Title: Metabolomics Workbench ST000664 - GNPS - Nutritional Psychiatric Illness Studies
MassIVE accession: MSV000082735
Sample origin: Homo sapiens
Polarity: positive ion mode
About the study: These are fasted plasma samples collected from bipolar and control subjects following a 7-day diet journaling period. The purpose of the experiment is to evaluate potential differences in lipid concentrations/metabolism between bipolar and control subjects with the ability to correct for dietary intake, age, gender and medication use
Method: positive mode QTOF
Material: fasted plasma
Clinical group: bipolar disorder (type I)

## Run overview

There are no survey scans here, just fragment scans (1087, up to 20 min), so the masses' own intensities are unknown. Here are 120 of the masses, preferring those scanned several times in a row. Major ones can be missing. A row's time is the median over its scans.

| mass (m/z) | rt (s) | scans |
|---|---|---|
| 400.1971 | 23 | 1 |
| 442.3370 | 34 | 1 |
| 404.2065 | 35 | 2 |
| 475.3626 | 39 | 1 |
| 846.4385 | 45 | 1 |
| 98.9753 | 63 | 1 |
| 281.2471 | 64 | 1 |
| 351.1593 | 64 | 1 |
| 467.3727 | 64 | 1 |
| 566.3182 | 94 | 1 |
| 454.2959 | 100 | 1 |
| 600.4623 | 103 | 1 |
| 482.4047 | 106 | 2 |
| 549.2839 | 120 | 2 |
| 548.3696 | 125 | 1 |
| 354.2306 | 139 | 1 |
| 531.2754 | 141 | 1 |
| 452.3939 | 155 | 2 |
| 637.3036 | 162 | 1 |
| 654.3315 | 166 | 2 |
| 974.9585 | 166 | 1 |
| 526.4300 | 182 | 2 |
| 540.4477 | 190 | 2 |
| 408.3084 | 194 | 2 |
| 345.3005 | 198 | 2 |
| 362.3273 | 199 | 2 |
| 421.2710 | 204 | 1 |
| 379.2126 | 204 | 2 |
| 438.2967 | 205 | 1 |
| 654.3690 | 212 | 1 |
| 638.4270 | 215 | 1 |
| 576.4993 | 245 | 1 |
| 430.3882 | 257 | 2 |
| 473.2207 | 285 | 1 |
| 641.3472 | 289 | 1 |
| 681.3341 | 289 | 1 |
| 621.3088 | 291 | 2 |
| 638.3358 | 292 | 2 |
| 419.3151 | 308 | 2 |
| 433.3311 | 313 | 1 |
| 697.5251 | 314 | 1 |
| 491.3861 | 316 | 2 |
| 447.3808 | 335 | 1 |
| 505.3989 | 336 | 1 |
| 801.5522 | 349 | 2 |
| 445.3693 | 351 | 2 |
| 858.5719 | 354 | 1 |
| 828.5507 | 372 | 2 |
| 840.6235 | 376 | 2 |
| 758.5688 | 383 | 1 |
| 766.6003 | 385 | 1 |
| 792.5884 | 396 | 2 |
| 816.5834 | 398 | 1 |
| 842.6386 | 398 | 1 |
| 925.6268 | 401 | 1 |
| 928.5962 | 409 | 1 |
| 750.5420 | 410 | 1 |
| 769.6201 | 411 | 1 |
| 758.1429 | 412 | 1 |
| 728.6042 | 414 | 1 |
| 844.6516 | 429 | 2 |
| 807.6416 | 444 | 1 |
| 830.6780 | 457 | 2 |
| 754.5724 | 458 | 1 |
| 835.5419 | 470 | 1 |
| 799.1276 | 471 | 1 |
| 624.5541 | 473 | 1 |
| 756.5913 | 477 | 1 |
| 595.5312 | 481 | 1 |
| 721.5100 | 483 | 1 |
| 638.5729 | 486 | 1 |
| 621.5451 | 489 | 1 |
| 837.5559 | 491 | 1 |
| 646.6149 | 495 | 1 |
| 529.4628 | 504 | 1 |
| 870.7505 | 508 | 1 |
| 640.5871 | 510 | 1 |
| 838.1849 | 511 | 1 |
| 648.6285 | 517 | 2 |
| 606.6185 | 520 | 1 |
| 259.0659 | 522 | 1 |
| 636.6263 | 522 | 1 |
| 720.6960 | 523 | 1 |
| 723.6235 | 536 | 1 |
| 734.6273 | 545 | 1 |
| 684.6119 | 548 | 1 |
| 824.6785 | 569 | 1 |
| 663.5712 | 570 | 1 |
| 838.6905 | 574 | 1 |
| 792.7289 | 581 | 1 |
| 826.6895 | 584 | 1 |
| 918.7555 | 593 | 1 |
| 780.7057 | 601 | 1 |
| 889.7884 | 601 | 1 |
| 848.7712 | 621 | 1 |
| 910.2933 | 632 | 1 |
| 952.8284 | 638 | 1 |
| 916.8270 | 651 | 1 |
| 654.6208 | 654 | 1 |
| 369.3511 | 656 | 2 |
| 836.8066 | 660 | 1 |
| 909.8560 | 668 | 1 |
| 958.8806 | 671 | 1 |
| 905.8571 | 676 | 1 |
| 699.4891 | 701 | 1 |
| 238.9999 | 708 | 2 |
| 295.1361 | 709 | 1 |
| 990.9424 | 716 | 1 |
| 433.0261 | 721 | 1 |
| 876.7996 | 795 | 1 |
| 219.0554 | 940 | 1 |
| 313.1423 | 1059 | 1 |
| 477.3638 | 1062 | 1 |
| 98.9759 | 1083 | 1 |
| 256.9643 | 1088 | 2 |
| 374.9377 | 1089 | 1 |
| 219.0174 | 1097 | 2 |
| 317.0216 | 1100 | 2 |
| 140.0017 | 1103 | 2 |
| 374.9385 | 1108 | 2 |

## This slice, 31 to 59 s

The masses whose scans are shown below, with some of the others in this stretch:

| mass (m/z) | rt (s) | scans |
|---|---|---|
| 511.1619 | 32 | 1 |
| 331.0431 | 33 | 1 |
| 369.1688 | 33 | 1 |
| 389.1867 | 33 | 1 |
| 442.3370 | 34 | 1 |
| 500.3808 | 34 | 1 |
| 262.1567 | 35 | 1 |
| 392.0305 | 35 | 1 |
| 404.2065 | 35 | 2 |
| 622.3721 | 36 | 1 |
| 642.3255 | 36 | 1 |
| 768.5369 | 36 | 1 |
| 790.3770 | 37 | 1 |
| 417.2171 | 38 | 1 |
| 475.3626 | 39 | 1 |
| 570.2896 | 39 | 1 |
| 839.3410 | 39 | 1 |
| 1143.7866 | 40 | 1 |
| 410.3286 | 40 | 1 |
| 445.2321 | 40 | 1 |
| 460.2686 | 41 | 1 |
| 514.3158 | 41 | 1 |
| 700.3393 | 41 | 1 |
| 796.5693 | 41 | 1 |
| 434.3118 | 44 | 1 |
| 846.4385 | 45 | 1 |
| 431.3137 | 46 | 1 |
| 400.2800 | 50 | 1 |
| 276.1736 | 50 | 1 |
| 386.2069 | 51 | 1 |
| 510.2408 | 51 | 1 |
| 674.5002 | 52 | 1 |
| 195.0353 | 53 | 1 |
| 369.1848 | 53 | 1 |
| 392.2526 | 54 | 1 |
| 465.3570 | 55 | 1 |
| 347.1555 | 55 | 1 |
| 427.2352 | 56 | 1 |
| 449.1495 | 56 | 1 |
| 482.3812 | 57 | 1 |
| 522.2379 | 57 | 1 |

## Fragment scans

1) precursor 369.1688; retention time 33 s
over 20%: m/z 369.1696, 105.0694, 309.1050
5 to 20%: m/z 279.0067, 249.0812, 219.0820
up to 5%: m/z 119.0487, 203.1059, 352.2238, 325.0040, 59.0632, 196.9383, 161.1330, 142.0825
The ion is C22H25O5+. A better scan would help confirm this.

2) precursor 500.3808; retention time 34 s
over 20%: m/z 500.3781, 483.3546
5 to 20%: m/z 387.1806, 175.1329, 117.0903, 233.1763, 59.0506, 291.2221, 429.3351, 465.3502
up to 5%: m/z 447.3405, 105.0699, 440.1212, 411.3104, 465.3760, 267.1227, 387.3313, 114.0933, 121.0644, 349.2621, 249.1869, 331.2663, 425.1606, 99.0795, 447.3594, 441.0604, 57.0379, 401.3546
Tentatively PPG (8), CC(O)COC(C)COC(C)COC(C)COC(C)COC(C)COC(C)COC(C)CO or a related isomer (C24H50O9, [M+NH4]+). Likely class: Organooxygen compounds.
Peak formulas, by exact mass: m/z 105.0699 C8H9+; m/z 117.0903 C6H13O2+; m/z 175.1329 C9H19O3+; m/z 233.1763 C12H25O4+; m/z 411.3104 C24H43O5+; m/z 483.3546 C24H51O9+ loss of NH3; m/z 500.3781 C24H54NO9+ (precursor)
Chance of each structure for C24H50O9 [M+NH4]+: PPG (8), CC(O)COC(C)COC(C)COC(C)COC(C)COC(C)COC(C)COC(C)CO, p=0.19; CC(O)COC(C)COC(C)COC(C)COCC(C)OCC(C)OCC(C)OCC(C)O, p=0.07; OCCCOCCCOCCCOCCCOCCCOCCCOCCCOCCCO, p=0.06; not listed, p=0.68

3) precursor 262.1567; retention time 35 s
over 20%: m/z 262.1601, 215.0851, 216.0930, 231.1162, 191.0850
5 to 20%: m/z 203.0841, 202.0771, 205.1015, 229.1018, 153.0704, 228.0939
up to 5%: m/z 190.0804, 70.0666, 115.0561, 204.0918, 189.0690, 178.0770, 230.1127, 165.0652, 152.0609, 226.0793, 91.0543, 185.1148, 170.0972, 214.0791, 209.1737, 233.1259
The ion is C19H20N+. Likely class: Dibenzocycloheptenes.
Peak formulas, by exact mass: m/z 153.0704 C12H9+; m/z 191.0850 C15H11+ loss of C4H9N; m/z 202.0771 C16H10+•; m/z 205.1015 C16H13+ loss of C3H7N; m/z 216.0930 C17H12+•; m/z 231.1162 C18H15+ loss of CH5N; m/z 262.1601 C19H20N+ (precursor)

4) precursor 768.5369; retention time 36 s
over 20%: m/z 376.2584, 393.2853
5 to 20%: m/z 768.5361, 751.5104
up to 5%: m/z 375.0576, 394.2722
[2M+NH4]+ of C21H33N3O3; best candidate, uncertain: CC(C)(C)C(=O)Nc1cc(NC(=O)C(C)(C)C)cc(NC(=O)C(C)(C)C)c1. This ion alone may not settle the call.
Peak formulas, by exact mass: m/z 751.5104 C42H67N6O6+ loss of NH3; m/z 768.5361 C42H70N7O6+ (precursor)

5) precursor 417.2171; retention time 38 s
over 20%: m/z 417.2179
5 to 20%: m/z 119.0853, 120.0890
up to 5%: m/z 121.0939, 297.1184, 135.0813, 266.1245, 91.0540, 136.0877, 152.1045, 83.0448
Small ions: 135.0813 C9H11O+, 119.0853 C9H11+.

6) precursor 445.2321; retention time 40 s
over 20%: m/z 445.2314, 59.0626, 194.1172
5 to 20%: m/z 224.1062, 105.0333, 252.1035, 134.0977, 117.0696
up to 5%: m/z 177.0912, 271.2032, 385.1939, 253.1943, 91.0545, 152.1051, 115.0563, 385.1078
Best ion formula, uncertain: C20H39NaO7P+. This spectrum alone may not be enough to confirm it.

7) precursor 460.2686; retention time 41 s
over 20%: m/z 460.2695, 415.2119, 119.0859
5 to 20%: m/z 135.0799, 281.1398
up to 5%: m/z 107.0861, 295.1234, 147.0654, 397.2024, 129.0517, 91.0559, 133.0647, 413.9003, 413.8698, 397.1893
Best ion formula, uncertain: C26H38NO6+.
Peak formulas, by exact mass: m/z 119.0859 C9H11+; m/z 135.0799 C9H11O+; m/z 281.1398 C15H21O5+; m/z 415.2119 C24H31O6+ loss of C2H7N; m/z 460.2695 C26H38NO6+ (precursor)

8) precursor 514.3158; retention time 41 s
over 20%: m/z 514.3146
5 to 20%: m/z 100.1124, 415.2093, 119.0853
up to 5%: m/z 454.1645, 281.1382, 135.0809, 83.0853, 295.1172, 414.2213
Candidate ion formulas, none certain: C30H44NO6+, score 0.58. Under C30H44NO6+: assigned ions: 415.2093 C24H31O6+, 295.1172 C15H19O6+, 281.1382 C15H21O5+, 135.0809 C9H11O+, 119.0853 C9H11+, 100.1124 C6H14N+, 83.0853 C6H11+.

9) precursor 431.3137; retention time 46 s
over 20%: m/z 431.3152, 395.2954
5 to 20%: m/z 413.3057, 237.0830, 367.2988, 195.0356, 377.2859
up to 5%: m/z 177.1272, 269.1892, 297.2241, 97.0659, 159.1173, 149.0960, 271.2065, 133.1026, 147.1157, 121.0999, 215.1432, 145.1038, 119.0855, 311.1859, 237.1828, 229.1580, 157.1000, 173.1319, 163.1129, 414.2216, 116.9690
[M+H]+ of C27H42O4; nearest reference CC(CCCC(C)C1CCC2C3C(O)CC4=CC(=O)CCC4(C)C3CCC12C)C(=O)O, or a close isomer. Ambiguous: CC(CCCC(C)C1CCC2C3C(O)C=C4CC(=O)CCC4(C)C3CCC12C)C(=O)O fits too.
Peak formulas, by exact mass: m/z 97.0659 C6H9O+; m/z 119.0855 C9H11+; m/z 149.0960 C10H13O+; m/z 159.1173 C12H15+; m/z 163.1129 C11H15O+; m/z 173.1319 C13H17+; m/z 177.1272 C12H17O+; m/z 215.1432 C15H19O+; m/z 229.1580 C16H21O+; m/z 269.1892 C19H25O+; m/z 271.2065 C19H27O+; m/z 367.2988 C26H39O+ loss of CH2O2 + H2O; m/z 377.2859 C27H37O+ loss of 3 H2O; m/z 395.2954 C27H39O2+ loss of 2 H2O; m/z 413.3057 C27H41O3+ loss of H2O; m/z 431.3152 C27H43O4+ (precursor)

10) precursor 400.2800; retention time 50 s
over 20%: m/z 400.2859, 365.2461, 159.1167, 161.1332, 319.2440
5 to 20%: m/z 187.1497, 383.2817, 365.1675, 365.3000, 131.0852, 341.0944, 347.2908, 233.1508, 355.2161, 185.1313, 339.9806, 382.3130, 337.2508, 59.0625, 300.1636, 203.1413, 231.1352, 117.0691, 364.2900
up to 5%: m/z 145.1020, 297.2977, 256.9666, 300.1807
Small ions: 161.1332 C12H17+, 159.1167 C12H15+, 145.1020 C11H13+, 131.0852 C10H11+.

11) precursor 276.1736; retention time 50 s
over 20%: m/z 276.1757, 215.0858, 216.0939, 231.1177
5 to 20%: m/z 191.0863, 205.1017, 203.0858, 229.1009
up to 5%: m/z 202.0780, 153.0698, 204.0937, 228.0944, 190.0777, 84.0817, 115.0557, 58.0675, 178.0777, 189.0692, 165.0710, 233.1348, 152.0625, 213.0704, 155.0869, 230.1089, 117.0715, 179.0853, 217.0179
The ion is C20H22N+. Likely class: Dibenzocycloheptenes.
Peak formulas, by exact mass: m/z 84.0817 C5H10N+; m/z 153.0698 C12H9+; m/z 191.0863 C15H11+ loss of C5H11N; m/z 203.0858 C16H11+ loss of C4H11N; m/z 205.1017 C16H13+ loss of C4H9N; m/z 216.0939 C17H12+•; m/z 231.1177 C18H15+ loss of C2H7N; m/z 276.1757 C20H22N+ (precursor)

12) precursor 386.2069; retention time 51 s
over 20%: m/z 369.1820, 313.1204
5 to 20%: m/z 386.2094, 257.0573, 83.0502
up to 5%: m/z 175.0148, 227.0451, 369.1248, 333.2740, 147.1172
Best ion formula, uncertain: C19H33NO5P+.
Peak formulas, by exact mass: m/z 83.0502 C5H7O+; m/z 175.0148 C6H8O4P+; m/z 257.0573 C11H14O5P+; m/z 313.1204 C15H22O5P+ loss of C4H11N; m/z 369.1820 C19H30O5P+ loss of NH3; m/z 386.2094 C19H33NO5P+ (precursor)

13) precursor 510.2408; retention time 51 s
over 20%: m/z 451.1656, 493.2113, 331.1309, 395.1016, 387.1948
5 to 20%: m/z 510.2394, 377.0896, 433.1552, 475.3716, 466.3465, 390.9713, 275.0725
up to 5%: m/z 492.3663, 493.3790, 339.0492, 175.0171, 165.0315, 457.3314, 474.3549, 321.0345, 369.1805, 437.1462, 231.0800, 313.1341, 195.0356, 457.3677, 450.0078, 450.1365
Best ion formula, uncertain: C22H42NO8P2+. A better scan would help confirm this.
Peak formulas, by exact mass: m/z 395.1016 C15H25O8P2+; m/z 433.1552 C19H31O7P2+; m/z 451.1656 C19H33O8P2+ loss of C3H9N; m/z 493.2113 C22H39O8P2+ loss of NH3; m/z 510.2394 C22H42NO8P2+ (precursor)

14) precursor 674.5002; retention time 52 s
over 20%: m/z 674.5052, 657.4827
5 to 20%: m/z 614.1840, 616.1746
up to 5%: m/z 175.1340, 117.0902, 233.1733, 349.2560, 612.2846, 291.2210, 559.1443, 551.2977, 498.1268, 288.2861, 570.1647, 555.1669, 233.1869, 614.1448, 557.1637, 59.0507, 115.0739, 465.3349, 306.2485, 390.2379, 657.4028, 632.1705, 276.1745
[M+NH4]+ of C33H68O12; best candidate, uncertain: PPG (11), CC(O)COC(C)COC(C)COC(C)COC(C)COC(C)COC(C)COC(C)COC(C)COC(C)COC(C)CO.

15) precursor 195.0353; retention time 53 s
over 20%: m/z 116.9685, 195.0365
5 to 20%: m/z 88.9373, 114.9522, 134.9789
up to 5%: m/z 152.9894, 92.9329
Likely inorganic or metal-containing ion.

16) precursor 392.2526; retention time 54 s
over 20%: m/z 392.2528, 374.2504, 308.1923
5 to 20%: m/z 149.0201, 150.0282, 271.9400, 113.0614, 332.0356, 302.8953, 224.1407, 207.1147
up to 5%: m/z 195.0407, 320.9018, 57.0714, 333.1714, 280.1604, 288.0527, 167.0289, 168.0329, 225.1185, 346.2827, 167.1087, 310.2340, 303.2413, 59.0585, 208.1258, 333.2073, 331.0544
Best ion formula, uncertain: C21H34N3O4+. A better scan would help confirm this.

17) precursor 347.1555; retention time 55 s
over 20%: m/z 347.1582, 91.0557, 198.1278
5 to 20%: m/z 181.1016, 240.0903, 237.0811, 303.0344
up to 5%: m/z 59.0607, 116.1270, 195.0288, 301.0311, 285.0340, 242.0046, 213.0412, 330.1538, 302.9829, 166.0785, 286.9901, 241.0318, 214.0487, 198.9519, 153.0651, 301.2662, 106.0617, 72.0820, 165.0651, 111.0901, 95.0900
Best ion formula, uncertain: C22H23N2S+. A better scan would help confirm this.

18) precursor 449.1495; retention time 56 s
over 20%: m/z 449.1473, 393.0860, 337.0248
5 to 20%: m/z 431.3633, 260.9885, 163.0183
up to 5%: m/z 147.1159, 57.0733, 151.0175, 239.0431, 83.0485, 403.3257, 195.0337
Best ion formula, uncertain: C19H31O8P2+. A better scan would help confirm this.
Peak formulas, by exact mass: m/z 337.0248 C11H15O8P2+; m/z 393.0860 C15H23O8P2+ loss of C4H8; m/z 449.1473 C19H31O8P2+ (precursor)
Chance of each structure for C19H30O8P2 [M+H]+: CC(C)(C)c1ccc(OP2(=O)OCC3(COP(=O)(O)OC3)CO2)c(C(C)(C)C)c1, p=0.32; not listed, p=0.68

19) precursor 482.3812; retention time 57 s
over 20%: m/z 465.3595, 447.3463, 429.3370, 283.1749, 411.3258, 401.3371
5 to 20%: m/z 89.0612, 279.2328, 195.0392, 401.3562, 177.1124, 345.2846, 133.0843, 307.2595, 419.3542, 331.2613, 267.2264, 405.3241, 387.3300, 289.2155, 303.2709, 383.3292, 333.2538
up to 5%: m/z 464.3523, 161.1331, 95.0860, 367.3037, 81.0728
C28H52NO5+; most likely C28H48O5 as [M+NH4]+. No structure assigned.
Peak formulas, by exact mass: m/z 95.0860 C7H11+; m/z 161.1331 C12H17+; m/z 279.2328 C18H31O2+; m/z 383.3292 C27H43O+; m/z 411.3258 C28H43O2+; m/z 419.3542 C27H47O3+ loss of CH5NO2; m/z 429.3370 C28H45O3+ loss of 2 H2O + NH3; m/z 447.3463 C28H47O4+ loss of H2O + NH3; m/z 465.3595 C28H49O5+ loss of NH3

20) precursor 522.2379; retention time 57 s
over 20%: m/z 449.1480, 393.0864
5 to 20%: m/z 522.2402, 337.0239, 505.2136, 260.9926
Candidate ion formulas, none certain: C23H40NO10S+, score 0.30.

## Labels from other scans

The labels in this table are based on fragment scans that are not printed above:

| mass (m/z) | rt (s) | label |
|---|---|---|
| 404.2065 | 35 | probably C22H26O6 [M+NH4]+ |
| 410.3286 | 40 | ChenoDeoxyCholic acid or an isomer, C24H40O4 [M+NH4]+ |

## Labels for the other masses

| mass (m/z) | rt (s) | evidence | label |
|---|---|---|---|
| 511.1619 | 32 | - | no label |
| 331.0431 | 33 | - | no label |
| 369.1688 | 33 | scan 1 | probably C22H25O5+ |
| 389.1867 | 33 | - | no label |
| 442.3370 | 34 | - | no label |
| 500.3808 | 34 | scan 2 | tentatively PPG (8) or an isomer, C24H50O9 [M+NH4]+, usually a lab contaminant |
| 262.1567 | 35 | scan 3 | C19H20N+ |
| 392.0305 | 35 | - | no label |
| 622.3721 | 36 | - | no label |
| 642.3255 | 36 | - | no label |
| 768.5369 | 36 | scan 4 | tentatively CC(C)(C)C(=O)Nc1cc(NC(=O)C(C)(C)C)cc(NC(=O)C(C)(C)C)c1, C21H33N3O3 [2M+NH4]+, usually a lab contaminant |
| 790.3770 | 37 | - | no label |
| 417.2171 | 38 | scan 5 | no label |
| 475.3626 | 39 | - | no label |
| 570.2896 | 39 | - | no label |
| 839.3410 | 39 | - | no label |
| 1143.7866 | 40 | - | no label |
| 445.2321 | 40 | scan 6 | tentatively C20H39NaO7P+ |
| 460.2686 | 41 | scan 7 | tentatively C26H38NO6+ |
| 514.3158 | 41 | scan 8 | no label |
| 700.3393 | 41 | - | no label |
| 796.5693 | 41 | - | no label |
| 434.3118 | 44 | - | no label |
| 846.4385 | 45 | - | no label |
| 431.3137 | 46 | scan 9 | tentatively CC(CCCC(C)C1CCC2C3C(O)CC4=CC(=O)CCC4(C)C3CCC12C)C(=O)O or an isomer, C27H42O4 [M+H]+ |
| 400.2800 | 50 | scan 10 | no label |
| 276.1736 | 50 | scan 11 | C20H22N+ |
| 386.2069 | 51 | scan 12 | tentatively C19H33NO5P+ |
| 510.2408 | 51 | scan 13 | tentatively C22H42NO8P2+ |
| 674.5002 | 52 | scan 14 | tentatively PPG (11), C33H68O12 [M+NH4]+, usually a lab contaminant |
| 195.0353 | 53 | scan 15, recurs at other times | probably an inorganic or metal-containing ion (perhaps background, or a peak's tail) |
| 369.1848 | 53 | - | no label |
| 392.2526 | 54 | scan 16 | tentatively C21H34N3O4+ |
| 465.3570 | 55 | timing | probably [M+H]+ of the molecule that gives 482.3812 (C28H48O5) |
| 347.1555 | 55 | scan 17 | tentatively C22H23N2S+ |
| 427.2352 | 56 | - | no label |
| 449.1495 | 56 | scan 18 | tentatively C19H31O8P2+ |
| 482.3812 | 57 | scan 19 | probably C28H48O5 [M+NH4]+ |
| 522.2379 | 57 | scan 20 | no label |

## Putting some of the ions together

- At 57 s, 2 masses probably come from one molecule, C28H48O5: 482.3812 [M+NH4]+ and 465.3570 [M+H]+.